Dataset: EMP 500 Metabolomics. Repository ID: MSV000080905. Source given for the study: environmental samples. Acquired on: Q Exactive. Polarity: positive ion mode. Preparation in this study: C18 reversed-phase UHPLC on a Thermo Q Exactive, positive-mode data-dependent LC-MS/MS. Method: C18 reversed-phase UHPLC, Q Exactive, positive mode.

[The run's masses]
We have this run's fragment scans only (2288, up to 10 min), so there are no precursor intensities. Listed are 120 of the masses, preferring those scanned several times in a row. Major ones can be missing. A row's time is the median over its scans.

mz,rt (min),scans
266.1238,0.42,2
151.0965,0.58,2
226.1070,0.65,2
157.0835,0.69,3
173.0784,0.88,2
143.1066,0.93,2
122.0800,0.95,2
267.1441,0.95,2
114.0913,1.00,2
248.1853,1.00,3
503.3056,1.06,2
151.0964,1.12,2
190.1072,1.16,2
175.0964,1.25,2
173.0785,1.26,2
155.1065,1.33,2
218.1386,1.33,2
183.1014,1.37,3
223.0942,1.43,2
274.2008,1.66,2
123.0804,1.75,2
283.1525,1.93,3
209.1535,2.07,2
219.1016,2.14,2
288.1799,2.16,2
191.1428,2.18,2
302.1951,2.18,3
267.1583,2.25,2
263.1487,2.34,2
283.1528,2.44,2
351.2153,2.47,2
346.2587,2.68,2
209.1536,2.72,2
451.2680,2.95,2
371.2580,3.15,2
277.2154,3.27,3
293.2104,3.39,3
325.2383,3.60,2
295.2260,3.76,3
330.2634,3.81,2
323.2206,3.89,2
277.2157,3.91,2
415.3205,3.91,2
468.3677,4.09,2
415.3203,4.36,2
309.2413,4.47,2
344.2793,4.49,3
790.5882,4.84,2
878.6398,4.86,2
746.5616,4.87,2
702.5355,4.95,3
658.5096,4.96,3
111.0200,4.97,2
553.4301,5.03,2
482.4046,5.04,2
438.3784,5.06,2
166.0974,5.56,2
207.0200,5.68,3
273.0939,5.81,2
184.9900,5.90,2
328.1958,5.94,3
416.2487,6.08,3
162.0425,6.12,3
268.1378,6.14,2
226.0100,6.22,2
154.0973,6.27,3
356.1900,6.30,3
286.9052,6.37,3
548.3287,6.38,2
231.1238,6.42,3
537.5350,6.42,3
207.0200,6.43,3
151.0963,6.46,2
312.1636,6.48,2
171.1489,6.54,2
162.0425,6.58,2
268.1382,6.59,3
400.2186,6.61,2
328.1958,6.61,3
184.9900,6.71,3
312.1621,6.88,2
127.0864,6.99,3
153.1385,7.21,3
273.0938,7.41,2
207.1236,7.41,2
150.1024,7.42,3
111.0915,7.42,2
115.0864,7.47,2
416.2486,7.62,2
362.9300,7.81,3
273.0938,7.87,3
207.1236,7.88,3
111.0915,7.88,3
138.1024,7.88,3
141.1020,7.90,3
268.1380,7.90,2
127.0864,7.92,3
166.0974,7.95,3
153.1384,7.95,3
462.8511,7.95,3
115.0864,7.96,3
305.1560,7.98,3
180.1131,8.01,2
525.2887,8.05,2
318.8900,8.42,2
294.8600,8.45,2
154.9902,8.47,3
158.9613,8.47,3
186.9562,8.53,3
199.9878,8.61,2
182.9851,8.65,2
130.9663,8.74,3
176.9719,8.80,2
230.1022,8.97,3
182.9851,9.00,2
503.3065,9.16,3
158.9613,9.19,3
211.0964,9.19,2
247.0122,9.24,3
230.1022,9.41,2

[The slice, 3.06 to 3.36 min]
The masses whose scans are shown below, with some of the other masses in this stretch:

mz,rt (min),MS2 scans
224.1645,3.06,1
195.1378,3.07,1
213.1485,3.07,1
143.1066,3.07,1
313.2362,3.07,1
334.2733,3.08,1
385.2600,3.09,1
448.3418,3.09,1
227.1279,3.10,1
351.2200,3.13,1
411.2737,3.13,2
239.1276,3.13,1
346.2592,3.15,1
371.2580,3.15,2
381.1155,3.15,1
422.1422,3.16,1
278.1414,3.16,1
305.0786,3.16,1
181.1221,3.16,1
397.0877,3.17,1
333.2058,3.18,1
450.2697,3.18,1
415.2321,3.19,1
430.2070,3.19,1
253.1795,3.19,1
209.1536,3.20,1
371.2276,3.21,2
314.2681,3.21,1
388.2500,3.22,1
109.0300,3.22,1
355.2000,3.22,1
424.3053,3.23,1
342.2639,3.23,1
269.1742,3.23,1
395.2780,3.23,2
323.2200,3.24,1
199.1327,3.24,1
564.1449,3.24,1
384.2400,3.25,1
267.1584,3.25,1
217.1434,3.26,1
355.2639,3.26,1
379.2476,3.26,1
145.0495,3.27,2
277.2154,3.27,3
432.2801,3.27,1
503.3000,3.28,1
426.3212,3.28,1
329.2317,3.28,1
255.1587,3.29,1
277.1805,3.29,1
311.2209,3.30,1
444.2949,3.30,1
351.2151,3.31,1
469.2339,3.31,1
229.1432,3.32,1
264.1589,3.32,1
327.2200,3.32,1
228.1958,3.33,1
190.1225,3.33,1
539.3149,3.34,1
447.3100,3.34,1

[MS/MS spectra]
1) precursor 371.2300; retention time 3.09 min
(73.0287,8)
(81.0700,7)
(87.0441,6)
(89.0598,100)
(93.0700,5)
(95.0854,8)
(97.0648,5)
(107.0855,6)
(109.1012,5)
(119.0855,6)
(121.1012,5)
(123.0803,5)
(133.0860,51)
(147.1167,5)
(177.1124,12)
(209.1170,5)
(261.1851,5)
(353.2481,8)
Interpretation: Ion formula probably C17H31N4O5+. Possibly formed in the source.
Peaks: 73.0287 C3H5O2+; 81.0700 C6H9+; 87.0441 C4H7O2+; 93.0700 C7H9+; 95.0854 C7H11+; 97.0648 C6H9O+; 107.0855 C8H11+; 109.1012 C8H13+; 119.0855 C9H11+; 121.1012 C9H13+; 123.0803 C8H11O+; 147.1167 C11H15+; 209.1170 C12H17O3+

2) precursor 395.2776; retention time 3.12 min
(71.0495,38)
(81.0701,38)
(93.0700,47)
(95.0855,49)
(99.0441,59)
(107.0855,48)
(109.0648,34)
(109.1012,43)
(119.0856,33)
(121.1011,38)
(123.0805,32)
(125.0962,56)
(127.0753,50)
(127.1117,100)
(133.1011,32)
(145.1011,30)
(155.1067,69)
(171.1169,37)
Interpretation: The ion is C23H39O5+.
Peaks: 71.0495 C4H7O+; 81.0701 C6H9+; 93.0700 C7H9+; 95.0855 C7H11+; 99.0441 C5H7O2+; 107.0855 C8H11+; 109.0648 C7H9O+; 109.1012 C8H13+; 119.0856 C9H11+; 121.1011 C9H13+; 123.0805 C8H11O+; 125.0962 C8H13O+; 127.0753 C7H11O2+; 127.1117 C8H15O+; 133.1011 C10H13+; 145.1011 C11H13+; 155.1067 C9H15O2+; 171.1169 C13H15+

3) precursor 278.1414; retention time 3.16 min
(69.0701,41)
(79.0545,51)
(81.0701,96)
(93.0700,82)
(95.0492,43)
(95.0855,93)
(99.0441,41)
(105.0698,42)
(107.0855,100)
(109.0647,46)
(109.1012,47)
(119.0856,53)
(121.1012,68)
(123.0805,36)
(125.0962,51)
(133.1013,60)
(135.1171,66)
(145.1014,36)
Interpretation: Candidate ion formulas, none certain: C12H24NO4S+ 0.85. If right, neutral C12H23NO4S, [M+H]+. Under C12H24NO4S+: assigned ions: 145.1014 C11H13+, 135.1171 C10H15+, 133.1013 C10H13+, 125.0962 C8H13O+, 123.0805 C8H11O+, 121.1012 C9H13+, 119.0856 C9H11+, 109.1012 C8H13+, 109.0647 C7H9O+, 107.0855 C8H11+, 105.0698 C8H9+, 99.0441 C5H7O2+, 95.0855 C7H11+, 95.0492 C6H7O+, 93.0700 C7H9+, 81.0701 C6H9+, 79.0545 C6H7+, 69.0701 C5H9+.

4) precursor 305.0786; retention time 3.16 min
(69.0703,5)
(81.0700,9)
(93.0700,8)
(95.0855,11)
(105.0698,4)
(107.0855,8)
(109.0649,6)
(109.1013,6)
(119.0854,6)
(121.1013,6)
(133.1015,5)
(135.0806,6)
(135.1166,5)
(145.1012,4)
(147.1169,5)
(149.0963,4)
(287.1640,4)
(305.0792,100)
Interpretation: Precursor ion composition C14H18KO5+; no structure assigned.
Peaks: 69.0703 C5H9+; 81.0700 C6H9+; 93.0700 C7H9+; 95.0855 C7H11+; 105.0698 C8H9+; 107.0855 C8H11+; 109.0649 C7H9O+; 109.1013 C8H13+; 119.0854 C9H11+; 121.1013 C9H13+; 133.1015 C10H13+; 135.0806 C9H11O+; 135.1166 C10H15+; 145.1012 C11H13+; 147.1169 C11H15+; 149.0963 C10H13O+; 305.0792 C14H18KO5+ precursor

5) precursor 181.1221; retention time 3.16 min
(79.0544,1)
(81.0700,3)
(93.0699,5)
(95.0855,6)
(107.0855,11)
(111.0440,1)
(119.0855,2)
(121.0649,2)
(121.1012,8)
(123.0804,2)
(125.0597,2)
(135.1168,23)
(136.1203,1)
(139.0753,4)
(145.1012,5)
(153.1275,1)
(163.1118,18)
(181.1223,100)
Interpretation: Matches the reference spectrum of Dihydroactinidiolide. Formula C11H16O2, ion [M+H]+, structure CC1(C)CCCC2(C)OC(=O)C=C12.
Peaks: 79.0544 C6H7+; 81.0700 C6H9+; 93.0699 C7H9+; 95.0855 C7H11+; 107.0855 C8H11+; 111.0440 C6H7O2+; 119.0855 C9H11+; 121.0649 C8H9O+; 121.1012 C9H13+; 123.0804 C8H11O+; 125.0597 C7H9O2+; 135.1168 C10H15+; 139.0753 C8H11O2+; 145.1012 C11H13+; 153.1275 C10H17O+; 163.1118 C11H15O+; 181.1223 C11H17O2+ precursor

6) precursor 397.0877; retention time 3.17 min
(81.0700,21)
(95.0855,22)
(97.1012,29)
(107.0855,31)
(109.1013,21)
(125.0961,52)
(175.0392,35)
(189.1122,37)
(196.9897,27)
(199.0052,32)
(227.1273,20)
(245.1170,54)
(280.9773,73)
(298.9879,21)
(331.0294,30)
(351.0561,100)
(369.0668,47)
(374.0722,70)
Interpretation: Low-mass fragments fit 125.0961 C8H13O+, 109.1013 C8H13+, 107.0855 C8H11+, 97.1012 C7H13+, 95.0855 C7H11+, 81.0700 C6H9+.

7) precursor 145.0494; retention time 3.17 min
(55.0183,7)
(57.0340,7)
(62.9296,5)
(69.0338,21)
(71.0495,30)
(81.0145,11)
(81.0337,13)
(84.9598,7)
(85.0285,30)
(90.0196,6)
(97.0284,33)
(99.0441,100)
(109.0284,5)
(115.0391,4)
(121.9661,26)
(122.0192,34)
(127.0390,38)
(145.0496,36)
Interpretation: The ion is C6H9O4+.
Peaks: 55.0183 C3H3O+; 57.0340 C3H5O+; 69.0338 C4H5O+; 71.0495 C4H7O+; 81.0337 C5H5O+; 85.0285 C4H5O2+; 97.0284 C5H5O2+; 99.0441 C5H7O2+; 109.0284 C6H5O2+; 115.0391 C5H7O3+; 127.0390 C6H7O3+; 145.0496 C6H9O4+ precursor

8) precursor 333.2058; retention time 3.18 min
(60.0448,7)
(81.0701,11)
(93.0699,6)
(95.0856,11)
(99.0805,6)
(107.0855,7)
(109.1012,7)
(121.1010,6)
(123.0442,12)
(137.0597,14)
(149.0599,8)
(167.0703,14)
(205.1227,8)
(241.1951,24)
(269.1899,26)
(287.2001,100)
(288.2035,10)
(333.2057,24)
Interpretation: The ion is C20H29O4+.
Peaks: 81.0701 C6H9+; 93.0699 C7H9+; 95.0856 C7H11+; 99.0805 C6H11O+; 107.0855 C8H11+; 109.1012 C8H13+; 121.1010 C9H13+; 123.0442 C7H7O2+; 137.0597 C8H9O2+; 149.0599 C9H9O2+; 167.0703 C9H11O3+; 205.1227 C13H17O2+; 241.1951 C18H25+; 269.1899 C19H25O+; 287.2001 C19H27O2+; 333.2057 C20H29O4+ precursor

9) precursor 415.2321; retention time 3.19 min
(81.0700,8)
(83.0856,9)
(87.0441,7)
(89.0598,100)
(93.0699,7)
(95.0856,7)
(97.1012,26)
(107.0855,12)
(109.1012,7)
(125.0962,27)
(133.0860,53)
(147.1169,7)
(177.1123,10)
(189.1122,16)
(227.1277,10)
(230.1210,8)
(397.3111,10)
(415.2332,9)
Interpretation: The ion is C21H35O8+. This scan alone may not settle the call.
Peaks: 81.0700 C6H9+; 83.0856 C6H11+; 87.0441 C4H7O2+; 89.0598 C4H9O2+; 93.0699 C7H9+; 95.0856 C7H11+; 97.1012 C7H13+; 107.0855 C8H11+; 109.1012 C8H13+; 125.0962 C8H13O+; 133.0860 C6H13O3+; 147.1169 C11H15+; 177.1123 C8H17O4+; 189.1122 C9H17O4+; 227.1277 C12H19O4+; 415.2332 C21H35O8+ precursor

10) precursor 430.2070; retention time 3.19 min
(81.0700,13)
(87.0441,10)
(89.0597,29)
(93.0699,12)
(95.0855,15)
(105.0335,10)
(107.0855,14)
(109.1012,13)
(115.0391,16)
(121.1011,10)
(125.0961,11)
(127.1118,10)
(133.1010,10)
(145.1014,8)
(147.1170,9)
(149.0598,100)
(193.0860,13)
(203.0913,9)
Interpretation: Ion C20H32NO9+, likely [M+NH4]+ of C20H28O9; structure open. Likely class: Benzene and substituted derivatives.
Candidates for C20H28O9 [M+NH4]+, with the chance of each: 0.13 O=C(CCCC(=O)OCCOCCOC(=O)c1ccccc1)OCCOCCO (in silico); 0.87 other
Peaks: 81.0700 C6H9+; 87.0441 C4H7O2+; 89.0597 C4H9O2+; 93.0699 C7H9+; 95.0855 C7H11+; 105.0335 C7H5O+; 107.0855 C8H11+; 109.1012 C8H13+; 115.0391 C5H7O3+; 121.1011 C9H13+; 125.0961 C8H13O+; 127.1118 C8H15O+; 133.1010 C10H13+; 145.1014 C11H13+; 147.1170 C11H15+; 149.0598 C9H9O2+; 193.0860 C11H13O3+; 203.0913 C9H15O5+

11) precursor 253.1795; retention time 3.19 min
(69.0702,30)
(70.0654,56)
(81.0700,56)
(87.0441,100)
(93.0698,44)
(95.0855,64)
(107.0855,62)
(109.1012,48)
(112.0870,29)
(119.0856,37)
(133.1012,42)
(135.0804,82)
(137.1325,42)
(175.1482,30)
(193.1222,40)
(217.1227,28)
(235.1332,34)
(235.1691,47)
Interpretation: Losses from the precursor: H2O to 235.1691. Low-mass fragments fit 137.1325 C10H17+, 135.0804 C9H11O+, 133.1012 C10H13+, 119.0856 C9H11+, 109.1012 C8H13+, 107.0855 C8H11+, 95.0855 C7H11+, 93.0698 C7H9+, 87.0441 C4H7O2+, 81.0700 C6H9+, 69.0702 C5H9+.

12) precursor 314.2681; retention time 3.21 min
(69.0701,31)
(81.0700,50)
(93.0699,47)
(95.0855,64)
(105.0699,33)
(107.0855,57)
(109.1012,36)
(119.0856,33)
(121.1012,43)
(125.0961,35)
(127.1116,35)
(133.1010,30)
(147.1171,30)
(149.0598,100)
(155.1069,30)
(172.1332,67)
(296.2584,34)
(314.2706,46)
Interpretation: The ion is C18H36NO3+.
Peaks: 69.0701 C5H9+; 81.0700 C6H9+; 93.0699 C7H9+; 95.0855 C7H11+; 105.0699 C8H9+; 107.0855 C8H11+; 109.1012 C8H13+; 119.0856 C9H11+; 121.1012 C9H13+; 125.0961 C8H13O+; 127.1116 C8H15O+; 133.1010 C10H13+; 147.1171 C11H15+; 155.1069 C9H15O2+; 172.1332 C9H18NO2+; 296.2584 C18H34NO2+; 314.2706 C18H36NO3+ precursor

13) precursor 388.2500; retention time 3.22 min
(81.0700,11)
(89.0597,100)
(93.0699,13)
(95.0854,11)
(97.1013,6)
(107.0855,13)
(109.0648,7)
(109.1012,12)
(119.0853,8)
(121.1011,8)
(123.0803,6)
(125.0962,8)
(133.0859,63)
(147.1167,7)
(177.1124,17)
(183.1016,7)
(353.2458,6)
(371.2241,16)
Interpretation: Ion formula probably C23H34NO4+. This scan alone may not settle the call.
Peaks: 81.0700 C6H9+; 93.0699 C7H9+; 95.0854 C7H11+; 97.1013 C7H13+; 107.0855 C8H11+; 109.0648 C7H9O+; 109.1012 C8H13+; 119.0853 C9H11+; 121.1011 C9H13+; 123.0803 C8H11O+; 125.0962 C8H13O+; 147.1167 C11H15+; 183.1016 C10H15O3+

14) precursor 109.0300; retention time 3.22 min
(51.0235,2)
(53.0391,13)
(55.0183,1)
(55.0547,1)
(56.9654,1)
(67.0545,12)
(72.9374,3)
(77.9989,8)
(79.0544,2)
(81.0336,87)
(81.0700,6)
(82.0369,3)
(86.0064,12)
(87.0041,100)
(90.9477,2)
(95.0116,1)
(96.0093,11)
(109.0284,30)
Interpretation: Ion C6H5O2+, likely [M+H]+ of C6H4O2; structure open.

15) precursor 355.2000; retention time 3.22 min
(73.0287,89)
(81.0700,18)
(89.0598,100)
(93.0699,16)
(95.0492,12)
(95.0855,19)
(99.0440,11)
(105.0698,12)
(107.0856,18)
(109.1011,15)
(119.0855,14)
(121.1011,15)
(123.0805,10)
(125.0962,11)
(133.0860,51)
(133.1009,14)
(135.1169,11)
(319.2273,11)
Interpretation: Low-mass fragments fit 135.1169 C10H15+, 133.1009 C10H13+, 133.0860 C6H13O3+, 125.0962 C8H13O+, 123.0805 C8H11O+, 121.1011 C9H13+, 119.0855 C9H11+, 109.1011 C8H13+, 107.0856 C8H11+, 105.0698 C8H9+, 99.0440 C5H7O2+, 95.0855 C7H11+, 95.0492 C6H7O+, 93.0699 C7H9+, 89.0598 C4H9O2+, 81.0700 C6H9+, 73.0287 C3H5O2+. Commonly read as 133.0860 (polyethylene glycol unit), 89.0598 (polyethylene glycol unit), though other structures fit.

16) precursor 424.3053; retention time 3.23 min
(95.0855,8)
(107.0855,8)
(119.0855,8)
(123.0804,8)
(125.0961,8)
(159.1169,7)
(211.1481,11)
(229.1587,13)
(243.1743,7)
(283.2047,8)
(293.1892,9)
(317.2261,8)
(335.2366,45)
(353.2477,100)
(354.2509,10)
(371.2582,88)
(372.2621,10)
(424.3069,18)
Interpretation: [M+NH4]+ of C24H38O5; probably 3-Dehydrocholic acid, CC(CCC(=O)O)C1CCC2C3C(O)CC4CC(=O)CCC4(C)C3CC(O)C12C or a near isomer. Likely class: Steroids and steroid derivatives.
Candidates for C24H38O5 [M+NH4]+, with the chance of each: 0.38 3-Dehydrocholic acid, CC(CCC(=O)O)C1CCC2C3C(O)CC4CC(=O)CCC4(C)C3CC(O)C12C; 0.62 other
Peaks: 95.0855 C7H11+; 107.0855 C8H11+; 119.0855 C9H11+; 123.0804 C8H11O+; 125.0961 C8H13O+; 159.1169 C12H15+; 211.1481 C16H19+; 229.1587 C16H21O+; 293.1892 C21H25O+; 335.2366 C24H31O+; 353.2477 C24H33O2+; 371.2582 C24H35O3+; 424.3069 C24H42NO5+ precursor

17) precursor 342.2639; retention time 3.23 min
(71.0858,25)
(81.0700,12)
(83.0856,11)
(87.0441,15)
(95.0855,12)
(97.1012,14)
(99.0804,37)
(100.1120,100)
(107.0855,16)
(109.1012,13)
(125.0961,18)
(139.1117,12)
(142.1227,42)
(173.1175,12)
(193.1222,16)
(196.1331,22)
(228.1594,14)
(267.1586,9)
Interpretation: The ion is C19H36NO4+.
Peaks: 71.0858 C5H11+; 81.0700 C6H9+; 83.0856 C6H11+; 87.0441 C4H7O2+; 95.0855 C7H11+; 97.1012 C7H13+; 99.0804 C6H11O+; 100.1120 C6H14N+; 107.0855 C8H11+; 109.1012 C8H13+; 125.0961 C8H13O+; 139.1117 C9H15O+; 142.1227 C8H16NO+; 173.1175 C9H17O3+; 196.1331 C11H18NO2+; 228.1594 C12H22NO3+

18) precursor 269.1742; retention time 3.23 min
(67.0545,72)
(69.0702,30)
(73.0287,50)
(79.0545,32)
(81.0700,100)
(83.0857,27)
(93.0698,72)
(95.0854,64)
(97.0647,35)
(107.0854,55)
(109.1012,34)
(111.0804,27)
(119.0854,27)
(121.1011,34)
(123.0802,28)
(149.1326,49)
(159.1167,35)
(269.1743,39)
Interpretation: The ion is C15H25O4+.
Peaks: 67.0545 C5H7+; 69.0702 C5H9+; 73.0287 C3H5O2+; 79.0545 C6H7+; 81.0700 C6H9+; 83.0857 C6H11+; 93.0698 C7H9+; 95.0854 C7H11+; 97.0647 C6H9O+; 107.0854 C8H11+; 109.1012 C8H13+; 111.0804 C7H11O+; 119.0854 C9H11+; 121.1011 C9H13+; 123.0802 C8H11O+; 149.1326 C11H17+; 159.1167 C12H15+; 269.1743 C15H25O4+ precursor

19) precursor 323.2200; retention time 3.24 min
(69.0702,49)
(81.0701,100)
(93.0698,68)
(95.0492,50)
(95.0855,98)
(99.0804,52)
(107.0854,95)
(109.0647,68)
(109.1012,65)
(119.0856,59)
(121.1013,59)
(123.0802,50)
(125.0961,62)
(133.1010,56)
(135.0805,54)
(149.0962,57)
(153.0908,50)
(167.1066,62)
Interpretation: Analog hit: FA 18:3;O2 | [M+H-H2O]+ | delta +30.0106 | +CH2O. Ion formula C19H31O4+. The link is tentative.
Peaks: 69.0702 C5H9+; 81.0701 C6H9+; 93.0698 C7H9+; 95.0492 C6H7O+; 95.0855 C7H11+; 99.0804 C6H11O+; 107.0854 C8H11+; 109.0647 C7H9O+; 109.1012 C8H13+; 119.0856 C9H11+; 121.1013 C9H13+; 123.0802 C8H11O+; 125.0961 C8H13O+; 133.1010 C10H13+; 135.0805 C9H11O+; 149.0962 C10H13O+; 153.0908 C9H13O2+; 167.1066 C10H15O2+

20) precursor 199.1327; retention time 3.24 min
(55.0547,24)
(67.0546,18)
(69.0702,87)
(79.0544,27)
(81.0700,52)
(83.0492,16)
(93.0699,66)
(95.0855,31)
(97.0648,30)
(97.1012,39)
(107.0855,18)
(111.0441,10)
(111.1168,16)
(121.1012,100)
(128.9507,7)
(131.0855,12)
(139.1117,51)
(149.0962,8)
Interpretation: The ion is C11H19O3+.
Peaks: 55.0547 C4H7+; 67.0546 C5H7+; 69.0702 C5H9+; 79.0544 C6H7+; 81.0700 C6H9+; 83.0492 C5H7O+; 93.0699 C7H9+; 95.0855 C7H11+; 97.0648 C6H9O+; 97.1012 C7H13+; 107.0855 C8H11+; 111.0441 C6H7O2+; 111.1168 C8H15+; 121.1012 C9H13+; 131.0855 C10H11+; 139.1117 C9H15O+; 149.0962 C10H13O+

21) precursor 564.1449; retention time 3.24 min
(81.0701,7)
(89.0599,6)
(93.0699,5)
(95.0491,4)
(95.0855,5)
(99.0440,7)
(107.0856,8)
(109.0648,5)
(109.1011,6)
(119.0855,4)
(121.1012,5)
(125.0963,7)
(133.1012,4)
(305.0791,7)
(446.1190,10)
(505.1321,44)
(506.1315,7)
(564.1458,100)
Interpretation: Low-mass fragments fit 133.1012 C10H13+, 125.0963 C8H13O+, 121.1012 C9H13+, 119.0855 C9H11+, 109.1011 C8H13+, 109.0648 C7H9O+, 107.0856 C8H11+, 99.0440 C5H7O2+, 95.0855 C7H11+, 93.0699 C7H9+, 89.0599 C4H9O2+, 81.0701 C6H9+.

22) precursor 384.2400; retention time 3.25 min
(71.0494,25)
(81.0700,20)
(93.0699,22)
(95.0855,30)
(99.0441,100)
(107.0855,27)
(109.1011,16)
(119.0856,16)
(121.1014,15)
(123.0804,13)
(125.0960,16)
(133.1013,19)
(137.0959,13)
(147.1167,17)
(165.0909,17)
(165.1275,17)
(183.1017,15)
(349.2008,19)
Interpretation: Ion C20H34NO6+, likely [M+NH4]+ of C20H30O6; structure open.
Peaks: 71.0494 C4H7O+; 81.0700 C6H9+; 93.0699 C7H9+; 95.0855 C7H11+; 99.0441 C5H7O2+; 107.0855 C8H11+; 109.1011 C8H13+; 119.0856 C9H11+; 121.1014 C9H13+; 123.0804 C8H11O+; 125.0960 C8H13O+; 133.1013 C10H13+; 137.0959 C9H13O+; 147.1167 C11H15+; 165.0909 C10H13O2+; 165.1275 C11H17O+; 183.1017 C10H15O3+; 349.2008 C20H29O5+

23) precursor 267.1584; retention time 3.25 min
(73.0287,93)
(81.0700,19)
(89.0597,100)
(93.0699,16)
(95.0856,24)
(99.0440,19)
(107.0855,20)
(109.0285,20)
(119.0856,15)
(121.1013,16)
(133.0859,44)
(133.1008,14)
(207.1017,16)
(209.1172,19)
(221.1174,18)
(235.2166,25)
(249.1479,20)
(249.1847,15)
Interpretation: Ion C15H23O4+, likely [M+H]+ of C15H22O4; structure open.
Peaks: 73.0287 C3H5O2+; 81.0700 C6H9+; 93.0699 C7H9+; 95.0856 C7H11+; 99.0440 C5H7O2+; 107.0855 C8H11+; 109.0285 C6H5O2+; 119.0856 C9H11+; 121.1013 C9H13+; 133.1008 C10H13+; 207.1017 C12H15O3+; 209.1172 C12H17O3+; 221.1174 C13H17O3+; 249.1479 C15H21O3+

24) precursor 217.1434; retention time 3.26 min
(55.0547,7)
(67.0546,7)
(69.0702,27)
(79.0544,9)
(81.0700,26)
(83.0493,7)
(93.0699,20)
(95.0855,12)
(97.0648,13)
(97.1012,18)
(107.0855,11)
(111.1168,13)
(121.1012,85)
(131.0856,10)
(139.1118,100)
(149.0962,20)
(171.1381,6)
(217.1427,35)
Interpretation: [M+H]+ of 10-Methoxy-10-oxodecanoic acid (C11H20O4); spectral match. COC(=O)CCCCCCCCC(=O)O Regioisomers cannot be ruled out by MS2.
Peaks: 55.0547 C4H7+; 67.0546 C5H7+; 69.0702 C5H9+; 79.0544 C6H7+; 81.0700 C6H9+; 83.0493 C5H7O+; 93.0699 C7H9+; 95.0855 C7H11+; 97.0648 C6H9O+; 97.1012 C7H13+; 107.0855 C8H11+; 111.1168 C8H15+; 121.1012 C9H13+; 131.0856 C10H11+; 139.1118 C9H15O+; 149.0962 C10H13O+; 171.1381 C10H19O2+; 217.1427 C11H21O4+ precursor

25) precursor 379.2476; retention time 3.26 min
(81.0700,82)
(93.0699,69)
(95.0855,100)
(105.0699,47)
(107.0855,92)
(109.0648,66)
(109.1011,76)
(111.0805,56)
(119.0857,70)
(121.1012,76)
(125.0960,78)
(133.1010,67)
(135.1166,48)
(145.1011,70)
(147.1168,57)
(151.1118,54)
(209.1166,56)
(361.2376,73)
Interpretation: Ion C22H35O5+, likely [M+H]+ of C22H34O5; structure open.
Peaks: 81.0700 C6H9+; 93.0699 C7H9+; 95.0855 C7H11+; 105.0699 C8H9+; 107.0855 C8H11+; 109.0648 C7H9O+; 109.1011 C8H13+; 111.0805 C7H11O+; 119.0857 C9H11+; 121.1012 C9H13+; 125.0960 C8H13O+; 133.1010 C10H13+; 135.1166 C10H15+; 145.1011 C11H13+; 147.1168 C11H15+; 151.1118 C10H15O+; 209.1166 C12H17O3+; 361.2376 C22H33O4+

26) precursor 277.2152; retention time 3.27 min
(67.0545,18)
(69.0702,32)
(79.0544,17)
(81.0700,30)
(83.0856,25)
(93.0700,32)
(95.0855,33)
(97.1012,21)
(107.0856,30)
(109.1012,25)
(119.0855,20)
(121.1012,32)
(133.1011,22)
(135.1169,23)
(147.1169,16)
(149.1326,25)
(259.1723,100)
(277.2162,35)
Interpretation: The ion is C18H29O2+. Likely class: Fatty Acyls. Possibly formed in the source.
Peaks: 67.0545 C5H7+; 69.0702 C5H9+; 79.0544 C6H7+; 81.0700 C6H9+; 83.0856 C6H11+; 93.0700 C7H9+; 95.0855 C7H11+; 97.1012 C7H13+; 107.0856 C8H11+; 109.1012 C8H13+; 119.0855 C9H11+; 121.1012 C9H13+; 133.1011 C10H13+; 135.1169 C10H15+; 147.1169 C11H15+; 149.1326 C11H17+; 277.2162 C18H29O2+ precursor

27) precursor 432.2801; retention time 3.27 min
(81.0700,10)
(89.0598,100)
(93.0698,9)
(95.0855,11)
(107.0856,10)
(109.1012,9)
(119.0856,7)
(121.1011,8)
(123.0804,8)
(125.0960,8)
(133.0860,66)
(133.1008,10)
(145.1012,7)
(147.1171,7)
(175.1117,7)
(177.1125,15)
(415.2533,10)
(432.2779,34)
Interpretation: [M+NH4]+ of C18H38O10; probably Nonaethylene glycol, OCCOCCOCCOCCOCCOCCOCCOCCOCCO or a near isomer.
Candidates for C18H38O10 [M+NH4]+, with the chance of each: 0.36 Nonaethylene glycol, OCCOCCOCCOCCOCCOCCOCCOCCOCCO; 0.64 other
Peaks: 81.0700 C6H9+; 89.0598 C4H9O2+; 93.0698 C7H9+; 95.0855 C7H11+; 107.0856 C8H11+; 109.1012 C8H13+; 119.0856 C9H11+; 121.1011 C9H13+; 123.0804 C8H11O+; 125.0960 C8H13O+; 133.0860 C6H13O3+; 133.1008 C10H13+; 145.1012 C11H13+; 147.1171 C11H15+; 175.1117 C12H15O+; 177.1125 C8H17O4+; 415.2533 C18H39O10+; 432.2779 C18H42NO10+ precursor

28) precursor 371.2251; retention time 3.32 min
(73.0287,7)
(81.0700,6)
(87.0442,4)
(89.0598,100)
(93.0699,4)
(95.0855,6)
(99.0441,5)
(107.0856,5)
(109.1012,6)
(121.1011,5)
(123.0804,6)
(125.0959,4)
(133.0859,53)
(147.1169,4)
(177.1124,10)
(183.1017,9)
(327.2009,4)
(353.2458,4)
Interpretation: [M+H]+ of C16H34O9; best candidate, uncertain: Octaethylene glycol, OCCOCCOCCOCCOCCOCCOCCOCCO. Likely class: Organooxygen compounds.
Candidates for C16H34O9 [M+H]+, with the chance of each: 0.61 Octaethylene glycol, OCCOCCOCCOCCOCCOCCOCCOCCO; 0.39 other
Peaks: 73.0287 C3H5O2+; 81.0700 C6H9+; 87.0442 C4H7O2+; 89.0598 C4H9O2+; 95.0855 C7H11+; 99.0441 C5H7O2+; 107.0856 C8H11+; 109.1012 C8H13+; 121.1011 C9H13+; 123.0804 C8H11O+; 125.0959 C8H13O+; 133.0859 C6H13O3+; 147.1169 C11H15+; 177.1124 C8H17O4+; 183.1017 C10H15O3+; 327.2009 C14H31O8+

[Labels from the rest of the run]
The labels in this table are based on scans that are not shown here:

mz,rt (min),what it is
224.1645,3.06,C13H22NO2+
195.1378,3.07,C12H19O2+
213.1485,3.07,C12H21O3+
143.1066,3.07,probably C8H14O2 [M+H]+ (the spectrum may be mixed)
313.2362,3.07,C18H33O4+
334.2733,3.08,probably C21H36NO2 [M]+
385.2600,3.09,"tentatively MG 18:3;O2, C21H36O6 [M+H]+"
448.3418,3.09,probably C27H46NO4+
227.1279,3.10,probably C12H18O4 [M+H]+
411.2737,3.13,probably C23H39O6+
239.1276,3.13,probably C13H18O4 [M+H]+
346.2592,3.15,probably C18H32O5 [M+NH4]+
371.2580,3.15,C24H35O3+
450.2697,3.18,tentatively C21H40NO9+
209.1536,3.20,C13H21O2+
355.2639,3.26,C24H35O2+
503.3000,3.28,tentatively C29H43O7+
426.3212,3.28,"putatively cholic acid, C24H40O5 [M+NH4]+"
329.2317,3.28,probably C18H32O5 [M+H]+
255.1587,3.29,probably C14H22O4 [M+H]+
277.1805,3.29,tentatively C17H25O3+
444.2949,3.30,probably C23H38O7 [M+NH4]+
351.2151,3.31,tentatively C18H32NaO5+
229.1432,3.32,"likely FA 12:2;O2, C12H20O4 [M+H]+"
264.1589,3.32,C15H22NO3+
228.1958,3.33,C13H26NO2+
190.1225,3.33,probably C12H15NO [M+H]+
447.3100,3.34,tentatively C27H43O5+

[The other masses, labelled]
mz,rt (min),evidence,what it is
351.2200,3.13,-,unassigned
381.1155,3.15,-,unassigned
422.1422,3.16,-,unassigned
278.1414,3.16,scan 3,unassigned
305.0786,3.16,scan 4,C14H18KO5+
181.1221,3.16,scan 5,"putatively Dihydroactinidiolide, C11H16O2 [M+H]+"
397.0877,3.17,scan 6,unassigned
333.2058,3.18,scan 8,C20H29O4+
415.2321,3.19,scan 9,probably C21H35O8+
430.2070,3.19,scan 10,probably C20H28O9 [M+NH4]+
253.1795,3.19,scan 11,unassigned
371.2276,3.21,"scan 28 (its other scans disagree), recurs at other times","tentatively Octaethylene glycol, C16H34O9 [M+H]+, usually a lab contaminant (perhaps background, or a peak's tail)"
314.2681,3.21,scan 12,C18H36NO3+
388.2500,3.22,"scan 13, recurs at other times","tentatively C23H34NO4+ (perhaps background, or a peak's tail)"
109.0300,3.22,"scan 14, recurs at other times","probably C6H4O2 [M+H]+ (perhaps background, or a peak's tail)"
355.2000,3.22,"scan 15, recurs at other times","unassigned (perhaps background, or a peak's tail)"
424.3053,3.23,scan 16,"likely 3-Dehydrocholic acid or an isomer, C24H38O5 [M+NH4]+"
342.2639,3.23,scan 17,C19H36NO4+
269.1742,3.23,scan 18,C15H25O4+
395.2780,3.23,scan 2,C23H39O5+
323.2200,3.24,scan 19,C19H31O4+
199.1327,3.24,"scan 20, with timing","probably [M+H-H2O]+ of the molecule that gives 217.1434 (putatively 10-Methoxy-10-oxodecanoic acid), usually a lab contaminant"
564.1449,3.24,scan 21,unassigned
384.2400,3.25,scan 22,probably C20H30O6 [M+NH4]+
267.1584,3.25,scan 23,probably C15H22O4 [M+H]+
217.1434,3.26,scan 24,"putatively 10-Methoxy-10-oxodecanoic acid, C11H20O4 [M+H]+, usually a lab contaminant"
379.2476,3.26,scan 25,probably C22H34O5 [M+H]+
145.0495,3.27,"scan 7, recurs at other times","C6H9O4+ (perhaps background, or a peak's tail)"
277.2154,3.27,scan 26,C18H29O2+
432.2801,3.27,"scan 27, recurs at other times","likely Nonaethylene glycol or an isomer, C18H38O10 [M+NH4]+, usually a lab contaminant (perhaps background, or a peak's tail)"
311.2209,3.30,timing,probably [M+H-H2O]+ of the molecule that gives 329.2317 (C18H32O5)
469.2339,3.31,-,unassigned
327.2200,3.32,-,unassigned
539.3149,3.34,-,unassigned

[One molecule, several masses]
- At 3.26 min, 2 masses probably come from one molecule, putatively 10-Methoxy-10-oxodecanoic acid (C11H20O4), usually a lab contaminant: 217.1434 [M+H]+ and 199.1327 [M+H-H2O]+.
- At 3.28 min, 2 masses probably come from one molecule, C18H32O5: 329.2317 [M+H]+ and 311.2209 [M+H-H2O]+.